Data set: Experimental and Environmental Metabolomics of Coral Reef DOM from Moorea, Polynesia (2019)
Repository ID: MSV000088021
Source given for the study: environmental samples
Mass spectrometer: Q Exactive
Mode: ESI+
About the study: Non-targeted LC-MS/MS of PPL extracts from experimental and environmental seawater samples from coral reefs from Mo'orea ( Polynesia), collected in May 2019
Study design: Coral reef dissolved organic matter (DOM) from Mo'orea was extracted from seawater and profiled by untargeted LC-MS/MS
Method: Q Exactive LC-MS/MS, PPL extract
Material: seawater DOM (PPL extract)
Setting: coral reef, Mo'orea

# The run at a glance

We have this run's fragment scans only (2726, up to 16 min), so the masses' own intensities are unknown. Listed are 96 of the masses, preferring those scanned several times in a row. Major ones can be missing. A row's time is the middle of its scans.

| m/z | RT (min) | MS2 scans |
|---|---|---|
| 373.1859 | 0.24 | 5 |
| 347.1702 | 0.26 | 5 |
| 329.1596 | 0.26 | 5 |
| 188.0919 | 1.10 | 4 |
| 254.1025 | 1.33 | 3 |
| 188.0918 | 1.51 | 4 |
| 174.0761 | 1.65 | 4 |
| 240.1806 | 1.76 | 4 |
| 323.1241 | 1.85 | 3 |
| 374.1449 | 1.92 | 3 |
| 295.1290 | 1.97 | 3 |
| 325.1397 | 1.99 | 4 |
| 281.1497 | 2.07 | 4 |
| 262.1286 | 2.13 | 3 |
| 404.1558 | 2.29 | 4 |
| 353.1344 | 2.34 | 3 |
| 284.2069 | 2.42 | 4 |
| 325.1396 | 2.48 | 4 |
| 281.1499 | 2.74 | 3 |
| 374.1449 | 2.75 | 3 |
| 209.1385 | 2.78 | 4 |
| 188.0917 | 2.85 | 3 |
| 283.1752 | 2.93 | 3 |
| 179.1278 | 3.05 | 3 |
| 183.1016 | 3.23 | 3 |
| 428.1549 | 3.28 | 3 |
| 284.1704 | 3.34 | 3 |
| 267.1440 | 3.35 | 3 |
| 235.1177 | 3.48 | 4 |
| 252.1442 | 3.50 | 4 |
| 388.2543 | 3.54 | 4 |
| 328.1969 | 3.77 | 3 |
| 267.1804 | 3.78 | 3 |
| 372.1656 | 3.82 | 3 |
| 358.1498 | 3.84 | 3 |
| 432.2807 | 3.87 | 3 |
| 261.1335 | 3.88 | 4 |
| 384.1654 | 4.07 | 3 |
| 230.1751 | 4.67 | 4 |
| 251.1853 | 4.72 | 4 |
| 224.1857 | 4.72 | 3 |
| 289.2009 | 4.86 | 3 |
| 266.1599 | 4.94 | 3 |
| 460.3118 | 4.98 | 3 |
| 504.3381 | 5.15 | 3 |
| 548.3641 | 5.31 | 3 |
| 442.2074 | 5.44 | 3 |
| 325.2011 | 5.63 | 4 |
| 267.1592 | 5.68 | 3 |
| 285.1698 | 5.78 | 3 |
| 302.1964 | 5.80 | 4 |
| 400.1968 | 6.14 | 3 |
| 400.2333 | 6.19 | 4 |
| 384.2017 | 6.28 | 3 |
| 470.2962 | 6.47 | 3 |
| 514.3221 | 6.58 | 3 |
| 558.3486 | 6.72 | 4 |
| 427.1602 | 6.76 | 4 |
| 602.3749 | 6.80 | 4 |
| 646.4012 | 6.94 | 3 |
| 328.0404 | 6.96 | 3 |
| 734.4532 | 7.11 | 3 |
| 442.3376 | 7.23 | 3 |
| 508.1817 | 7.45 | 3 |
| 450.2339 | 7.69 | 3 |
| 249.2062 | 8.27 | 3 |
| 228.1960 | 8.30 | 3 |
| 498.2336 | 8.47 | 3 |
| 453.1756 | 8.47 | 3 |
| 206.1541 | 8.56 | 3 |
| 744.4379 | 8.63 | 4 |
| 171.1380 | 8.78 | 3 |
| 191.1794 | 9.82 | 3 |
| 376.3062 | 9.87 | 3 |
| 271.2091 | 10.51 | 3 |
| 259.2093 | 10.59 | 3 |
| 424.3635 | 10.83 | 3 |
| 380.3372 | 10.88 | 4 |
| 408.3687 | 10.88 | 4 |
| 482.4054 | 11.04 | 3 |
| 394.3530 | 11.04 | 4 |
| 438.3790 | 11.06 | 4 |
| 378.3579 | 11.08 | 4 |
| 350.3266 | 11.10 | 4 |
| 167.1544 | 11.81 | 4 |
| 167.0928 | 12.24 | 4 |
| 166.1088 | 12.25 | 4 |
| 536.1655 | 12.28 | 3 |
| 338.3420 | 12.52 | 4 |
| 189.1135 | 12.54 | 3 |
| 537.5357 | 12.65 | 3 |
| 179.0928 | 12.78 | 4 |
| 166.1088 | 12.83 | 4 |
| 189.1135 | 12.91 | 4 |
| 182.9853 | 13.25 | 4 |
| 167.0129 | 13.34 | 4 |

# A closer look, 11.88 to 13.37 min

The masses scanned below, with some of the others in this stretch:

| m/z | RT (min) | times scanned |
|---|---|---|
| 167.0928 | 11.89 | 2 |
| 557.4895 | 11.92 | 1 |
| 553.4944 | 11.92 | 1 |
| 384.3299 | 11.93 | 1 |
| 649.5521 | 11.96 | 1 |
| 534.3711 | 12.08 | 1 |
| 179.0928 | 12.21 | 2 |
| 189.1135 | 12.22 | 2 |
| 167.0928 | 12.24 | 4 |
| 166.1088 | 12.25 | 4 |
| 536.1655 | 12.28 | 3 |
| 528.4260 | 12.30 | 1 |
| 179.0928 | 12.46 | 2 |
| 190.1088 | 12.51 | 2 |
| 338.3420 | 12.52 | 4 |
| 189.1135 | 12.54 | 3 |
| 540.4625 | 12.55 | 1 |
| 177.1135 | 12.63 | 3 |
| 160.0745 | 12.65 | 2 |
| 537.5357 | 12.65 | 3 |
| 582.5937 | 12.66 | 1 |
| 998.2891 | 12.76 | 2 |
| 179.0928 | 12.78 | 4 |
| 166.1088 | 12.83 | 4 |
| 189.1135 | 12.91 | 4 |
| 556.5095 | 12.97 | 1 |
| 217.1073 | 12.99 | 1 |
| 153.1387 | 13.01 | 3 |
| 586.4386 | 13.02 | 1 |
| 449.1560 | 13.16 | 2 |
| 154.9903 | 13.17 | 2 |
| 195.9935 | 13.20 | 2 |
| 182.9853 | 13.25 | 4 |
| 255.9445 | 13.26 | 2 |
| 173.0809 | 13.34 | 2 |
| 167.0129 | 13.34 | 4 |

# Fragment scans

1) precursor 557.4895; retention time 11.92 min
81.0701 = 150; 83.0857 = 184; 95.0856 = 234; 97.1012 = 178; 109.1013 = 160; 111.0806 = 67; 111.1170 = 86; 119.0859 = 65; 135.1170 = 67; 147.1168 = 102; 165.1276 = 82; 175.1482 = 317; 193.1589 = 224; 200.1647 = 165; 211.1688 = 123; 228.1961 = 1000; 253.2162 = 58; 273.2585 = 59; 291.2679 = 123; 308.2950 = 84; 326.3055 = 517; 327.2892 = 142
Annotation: Tentative composition C32H65N2O5+. Another ion of the same compound would help confirm this. Confidence 0.81.
Assigned peaks:
- m/z 327.2892 C20H39O3+
- m/z 326.3055 C20H40NO2+
- m/z 308.2950 C20H38NO+
- m/z 291.2679 C20H35O+
- m/z 273.2585 C20H33+
- m/z 253.2162 C16H29O2+
- m/z 228.1961 C13H26NO2+
- m/z 211.1688 C13H23O2+
- m/z 200.1647 C11H22NO2+
- m/z 193.1589 C13H21O+
- m/z 175.1482 C13H19+
- m/z 165.1276 C11H17O+
- m/z 147.1168 C11H15+
- m/z 135.1170 C10H15+
- m/z 119.0859 C9H11+
- m/z 111.1170 C8H15+
- m/z 111.0806 C7H11O+
- m/z 109.1013 C8H13+
- m/z 97.1012 C7H13+
- m/z 95.0856 C7H11+
- m/z 83.0857 C6H11+
- m/z 81.0701 C6H9+

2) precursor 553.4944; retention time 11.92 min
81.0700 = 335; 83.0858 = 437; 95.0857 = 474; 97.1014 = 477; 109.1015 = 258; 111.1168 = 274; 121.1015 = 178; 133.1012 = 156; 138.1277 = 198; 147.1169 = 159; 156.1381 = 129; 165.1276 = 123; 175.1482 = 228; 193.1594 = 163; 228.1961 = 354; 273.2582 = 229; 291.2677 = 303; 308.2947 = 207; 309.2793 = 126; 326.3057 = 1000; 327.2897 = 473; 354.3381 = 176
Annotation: Tentative formulas, best first: C33H65N2O4+, score 0.83. If right, neutral C33H64N2O4, [M+H]+. Assuming C33H65N2O4+: fragments: 327.2897 C20H39O3+, 326.3057 C20H40NO2+, 309.2793 C20H37O2+, 308.2947 C20H38NO+, 291.2677 C20H35O+, 273.2582 C20H33+, 228.1961 C13H26NO2+, 193.1594 C13H21O+, 175.1482 C13H19+, 165.1276 C11H17O+, 156.1381 C9H18NO+, 147.1169 C11H15+, 138.1277 C9H16N+, 133.1012 C10H13+, 121.1015 C9H13+, 111.1168 C8H15+, 109.1015 C8H13+, 97.1014 C7H13+, 95.0857 C7H11+, 83.0858 C6H11+, 81.0700 C6H9+. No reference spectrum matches.

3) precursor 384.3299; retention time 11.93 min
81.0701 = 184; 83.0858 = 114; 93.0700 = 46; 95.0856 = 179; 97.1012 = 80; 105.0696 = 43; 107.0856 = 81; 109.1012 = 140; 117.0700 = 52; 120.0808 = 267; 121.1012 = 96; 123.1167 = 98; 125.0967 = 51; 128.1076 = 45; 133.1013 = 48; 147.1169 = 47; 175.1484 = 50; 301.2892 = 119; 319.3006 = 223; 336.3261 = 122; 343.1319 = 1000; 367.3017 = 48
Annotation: Likely formula C23H45NOS ([M+H]+, ion C23H46NOS+). This scan alone may not settle the call. Confidence 0.79.
Assigned peaks:
- m/z 336.3261 C22H42NO+ loss of CH4S
- m/z 319.3006 C22H39O+
- m/z 301.2892 C22H37+
- m/z 175.1484 C13H19+
- m/z 147.1169 C11H15+
- m/z 133.1013 C10H13+
- m/z 128.1076 C7H14NO+
- m/z 125.0967 C8H13O+
- m/z 123.1167 C9H15+
- m/z 121.1012 C9H13+
- m/z 120.0808 C8H10N+
- m/z 117.0700 C9H9+
- m/z 109.1012 C8H13+
- m/z 107.0856 C8H11+
- m/z 105.0696 C8H9+
- m/z 97.1012 C7H13+
- m/z 95.0856 C7H11+
- m/z 93.0700 C7H9+
- m/z 83.0858 C6H11+
- m/z 81.0701 C6H9+

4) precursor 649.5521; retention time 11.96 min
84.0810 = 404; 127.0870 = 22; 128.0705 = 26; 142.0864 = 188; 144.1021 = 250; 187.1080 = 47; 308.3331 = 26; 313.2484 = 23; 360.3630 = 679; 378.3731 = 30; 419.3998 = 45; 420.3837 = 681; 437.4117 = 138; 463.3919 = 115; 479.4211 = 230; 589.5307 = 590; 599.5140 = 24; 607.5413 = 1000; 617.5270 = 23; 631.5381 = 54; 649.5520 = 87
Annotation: Tentative composition C39H73N2O5+. Confidence 0.80.
Assigned peaks:
- m/z 649.5520 C39H73N2O5+ precursor
- m/z 607.5413 C37H71N2O4+ loss of C2H2O
- m/z 589.5307 C37H69N2O3+ loss of C2H4O2
- m/z 479.4211 C29H55N2O3+
- m/z 437.4117 C27H53N2O2+
- m/z 420.3837 C27H50NO2+
- m/z 419.3998 C27H51N2O+
- m/z 360.3630 C25H46N+
- m/z 187.1080 C8H15N2O3+
- m/z 144.1021 C7H14NO2+
- m/z 142.0864 C7H12NO2+
- m/z 84.0810 C5H10N+

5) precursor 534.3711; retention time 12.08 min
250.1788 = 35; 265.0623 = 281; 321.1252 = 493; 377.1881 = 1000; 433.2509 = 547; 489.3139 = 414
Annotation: Level 4: C31H52NO4P | [M+H]+.
Assigned peaks:
- m/z 489.3139 C29H46O4P+ loss of C2H7N
- m/z 433.2509 C25H38O4P+
- m/z 377.1881 C21H30O4P+
- m/z 321.1252 C17H22O4P+
- m/z 265.0623 C13H14O4P+

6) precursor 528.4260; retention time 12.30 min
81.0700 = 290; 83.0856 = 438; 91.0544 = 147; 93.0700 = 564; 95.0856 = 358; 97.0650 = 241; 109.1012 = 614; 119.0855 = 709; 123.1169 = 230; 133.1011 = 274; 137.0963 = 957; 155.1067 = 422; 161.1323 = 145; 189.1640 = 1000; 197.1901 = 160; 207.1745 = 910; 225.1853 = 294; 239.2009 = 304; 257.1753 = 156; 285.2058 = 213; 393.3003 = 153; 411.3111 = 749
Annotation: The ion is C30H58NO6+. Confidence 1.00.
Assigned peaks:
- m/z 411.3111 C24H43O5+
- m/z 285.2058 C16H29O4+
- m/z 257.1753 C14H25O4+
- m/z 239.2009 C15H27O2+
- m/z 225.1853 C14H25O2+
- m/z 207.1745 C14H23O+
- m/z 197.1901 C13H25O+
- m/z 189.1640 C14H21+
- m/z 161.1323 C12H17+
- m/z 155.1067 C9H15O2+
- m/z 137.0963 C9H13O+
- m/z 133.1011 C10H13+
- m/z 123.1169 C9H15+
- m/z 119.0855 C9H11+
- m/z 109.1012 C8H13+
- m/z 97.0650 C6H9O+
- m/z 95.0856 C7H11+
- m/z 93.0700 C7H9+
- m/z 91.0544 C7H7+
- m/z 83.0856 C6H11+
- m/z 81.0700 C6H9+

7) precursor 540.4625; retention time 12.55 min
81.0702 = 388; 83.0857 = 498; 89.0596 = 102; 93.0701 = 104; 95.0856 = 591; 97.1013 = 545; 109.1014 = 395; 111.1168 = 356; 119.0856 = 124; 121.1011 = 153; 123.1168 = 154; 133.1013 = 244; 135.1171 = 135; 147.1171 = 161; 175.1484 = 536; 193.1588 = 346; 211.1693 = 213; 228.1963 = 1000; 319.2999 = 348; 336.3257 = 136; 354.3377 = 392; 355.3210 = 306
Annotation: Tentative composition C32H62NO5+. Confidence 0.76.
Assigned peaks:
- m/z 355.3210 C22H43O3+
- m/z 354.3377 C22H44NO2+
- m/z 336.3257 C22H42NO+
- m/z 319.2999 C22H39O+
- m/z 228.1963 C13H26NO2+
- m/z 211.1693 C13H23O2+
- m/z 193.1588 C13H21O+
- m/z 175.1484 C13H19+
- m/z 147.1171 C11H15+
- m/z 135.1171 C10H15+
- m/z 133.1013 C10H13+
- m/z 123.1168 C9H15+
- m/z 121.1011 C9H13+
- m/z 119.0856 C9H11+
- m/z 111.1168 C8H15+
- m/z 109.1014 C8H13+
- m/z 97.1013 C7H13+
- m/z 95.0856 C7H11+
- m/z 93.0701 C7H9+
- m/z 83.0857 C6H11+
- m/z 81.0702 C6H9+

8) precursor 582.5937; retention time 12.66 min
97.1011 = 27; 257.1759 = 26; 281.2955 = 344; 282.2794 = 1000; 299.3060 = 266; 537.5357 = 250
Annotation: Tentatively N-[2-(hexadecanoylamino)ethyl]octadecanamide, CCCCCCCCCCCCCCCCCC(=O)NCCNC(=O)CCCCCCCCCCCCCCC or a related isomer (C36H72N2O2, [M+NH4]+). Confidence 0.50.
Assigned peaks:
- m/z 537.5357 C34H69N2O2+ loss of C2H7N
- m/z 299.3060 C18H39N2O+
- m/z 282.2794 C18H36NO+
- m/z 281.2955 C18H37N2+
Structure candidates for C36H72N2O2 [M+NH4]+, most likely first:
- N-[2-(hexadecanoylamino)ethyl]octadecanamide, CCCCCCCCCCCCCCCCCC(=O)NCCNC(=O)CCCCCCCCCCCCCCC (0.38)
- other (0.62)

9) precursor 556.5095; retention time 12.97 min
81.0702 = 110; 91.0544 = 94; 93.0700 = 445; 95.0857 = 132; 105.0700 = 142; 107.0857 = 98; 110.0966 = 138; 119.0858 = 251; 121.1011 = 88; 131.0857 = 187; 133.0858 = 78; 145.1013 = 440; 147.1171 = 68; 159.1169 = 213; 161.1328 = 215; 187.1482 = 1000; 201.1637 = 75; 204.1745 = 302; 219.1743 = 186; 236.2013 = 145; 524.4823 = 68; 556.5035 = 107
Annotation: The ion is best explained as C37H66NO2+.
Assigned peaks:
- m/z 556.5035 C37H66NO2+ precursor
- m/z 524.4823 C36H62NO+ loss of CH4O
- m/z 236.2013 C15H26NO+
- m/z 219.1743 C15H23O+
- m/z 204.1745 C14H22N+
- m/z 201.1637 C15H21+
- m/z 187.1482 C14H19+
- m/z 161.1328 C12H17+
- m/z 159.1169 C12H15+
- m/z 147.1171 C11H15+
- m/z 145.1013 C11H13+
- m/z 131.0857 C10H11+
- m/z 121.1011 C9H13+
- m/z 119.0858 C9H11+
- m/z 110.0966 C7H12N+
- m/z 107.0857 C8H11+
- m/z 105.0700 C8H9+
- m/z 95.0857 C7H11+
- m/z 93.0700 C7H9+
- m/z 91.0544 C7H7+
- m/z 81.0702 C6H9+

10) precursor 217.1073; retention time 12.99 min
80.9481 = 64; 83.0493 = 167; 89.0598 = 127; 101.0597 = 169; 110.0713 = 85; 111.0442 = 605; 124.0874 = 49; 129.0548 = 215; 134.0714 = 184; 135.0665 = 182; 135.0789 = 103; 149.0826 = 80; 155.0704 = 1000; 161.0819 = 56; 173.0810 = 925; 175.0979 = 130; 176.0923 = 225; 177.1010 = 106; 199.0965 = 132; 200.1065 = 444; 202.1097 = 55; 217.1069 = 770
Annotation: Likely formula C10H16O5 ([M+H]+, ion C10H17O5+). Confidence 0.77.
Assigned peaks:
- m/z 217.1069 C10H17O5+ precursor
- m/z 199.0965 C10H15O4+ loss of H2O
- m/z 173.0810 C8H13O4+ loss of C2H4O
- m/z 161.0819 C7H13O4+ loss of C3H4O
- m/z 155.0704 C8H11O3+ loss of C2H6O2
- m/z 129.0548 C6H9O3+ loss of C4H8O2
- m/z 111.0442 C6H7O2+
- m/z 101.0597 C5H9O2+
- m/z 89.0598 C4H9O2+
- m/z 83.0493 C5H7O+

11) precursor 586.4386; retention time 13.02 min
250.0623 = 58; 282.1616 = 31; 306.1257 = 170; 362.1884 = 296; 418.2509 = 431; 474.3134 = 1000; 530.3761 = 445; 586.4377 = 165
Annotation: Likely formula C36H60NO3P ([M+H]+, ion C36H61NO3P+). Confidence 0.82. Class: Benzene and substituted derivatives.
Assigned peaks:
- m/z 586.4377 C36H61NO3P+ precursor
- m/z 530.3761 C32H53NO3P+ loss of C4H8
- m/z 474.3134 C28H45NO3P+
- m/z 418.2509 C24H37NO3P+
- m/z 362.1884 C20H29NO3P+
- m/z 306.1257 C16H21NO3P+
- m/z 250.0623 C12H13NO3P+
Structure candidates for C36H60NO3P [M+H]+, most likely first:
- CCCCN(CCCC)P(=O)(Oc1ccc(C(C)(C)C)cc1C(C)(C)C)Oc1ccc(C(C)(C)C)cc1C(C)(C)C (in silico) (0.11)
- CC(C)(C)c1cc(C(C)(C)C)c(OP(N)(=O)Oc2c(C(C)(C)C)cc(C(C)(C)C)cc2C(C)(C)C)c(C(C)(C)C)c1 (in silico) (0.03)
- other (0.86)

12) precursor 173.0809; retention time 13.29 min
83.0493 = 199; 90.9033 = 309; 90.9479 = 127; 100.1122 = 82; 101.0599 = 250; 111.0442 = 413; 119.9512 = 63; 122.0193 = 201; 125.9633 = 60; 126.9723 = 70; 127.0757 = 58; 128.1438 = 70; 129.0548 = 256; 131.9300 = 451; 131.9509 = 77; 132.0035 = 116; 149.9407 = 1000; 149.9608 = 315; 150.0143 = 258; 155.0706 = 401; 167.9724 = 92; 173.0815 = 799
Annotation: Tentative composition C8H13O4+. Possibly formed in the source. Some main peaks are unassigned, so the spectrum may be mixed.

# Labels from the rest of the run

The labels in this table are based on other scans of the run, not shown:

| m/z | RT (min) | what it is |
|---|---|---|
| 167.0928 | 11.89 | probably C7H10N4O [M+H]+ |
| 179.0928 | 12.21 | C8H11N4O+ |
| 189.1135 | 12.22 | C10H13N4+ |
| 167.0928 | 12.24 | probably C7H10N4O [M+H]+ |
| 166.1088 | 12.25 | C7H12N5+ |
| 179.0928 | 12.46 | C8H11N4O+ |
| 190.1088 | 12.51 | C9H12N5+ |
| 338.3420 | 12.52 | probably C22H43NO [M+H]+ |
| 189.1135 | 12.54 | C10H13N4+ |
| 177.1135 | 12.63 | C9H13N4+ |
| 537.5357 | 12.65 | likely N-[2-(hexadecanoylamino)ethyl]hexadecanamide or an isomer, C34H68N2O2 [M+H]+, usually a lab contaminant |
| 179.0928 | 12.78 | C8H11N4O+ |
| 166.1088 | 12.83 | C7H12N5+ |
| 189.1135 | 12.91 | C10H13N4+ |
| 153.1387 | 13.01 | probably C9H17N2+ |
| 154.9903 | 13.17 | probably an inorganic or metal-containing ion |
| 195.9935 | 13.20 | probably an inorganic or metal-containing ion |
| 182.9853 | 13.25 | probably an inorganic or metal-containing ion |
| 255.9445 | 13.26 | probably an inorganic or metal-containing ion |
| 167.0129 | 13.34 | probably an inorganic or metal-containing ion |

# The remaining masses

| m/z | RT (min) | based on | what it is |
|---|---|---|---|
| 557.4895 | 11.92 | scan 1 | tentatively C32H65N2O5+ |
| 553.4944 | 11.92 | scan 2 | unassigned |
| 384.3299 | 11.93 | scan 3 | probably C23H45NOS [M+H]+ |
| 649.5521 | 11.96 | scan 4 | tentatively C39H73N2O5+ |
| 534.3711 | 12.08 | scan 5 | probably C31H52NO4P [M+H]+ |
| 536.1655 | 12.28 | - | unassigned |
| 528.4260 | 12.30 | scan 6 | C30H58NO6+ |
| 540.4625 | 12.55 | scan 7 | tentatively C32H62NO5+ |
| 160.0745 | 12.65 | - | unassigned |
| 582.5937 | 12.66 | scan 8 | tentatively N-[2-(hexadecanoylamino)ethyl]octadecanamide or an isomer, C36H72N2O2 [M+NH4]+, usually a lab contaminant |
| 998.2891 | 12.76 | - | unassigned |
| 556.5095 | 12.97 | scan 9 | C37H66NO2+ |
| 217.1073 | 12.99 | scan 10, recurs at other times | probably C10H16O5 [M+H]+ (perhaps background, or a peak's tail) |
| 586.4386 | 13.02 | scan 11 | probably C36H60NO3P [M+H]+ |
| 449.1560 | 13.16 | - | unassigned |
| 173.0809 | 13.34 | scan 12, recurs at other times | tentatively C8H13O4+ (the spectrum may be mixed) (perhaps background, or a peak's tail) |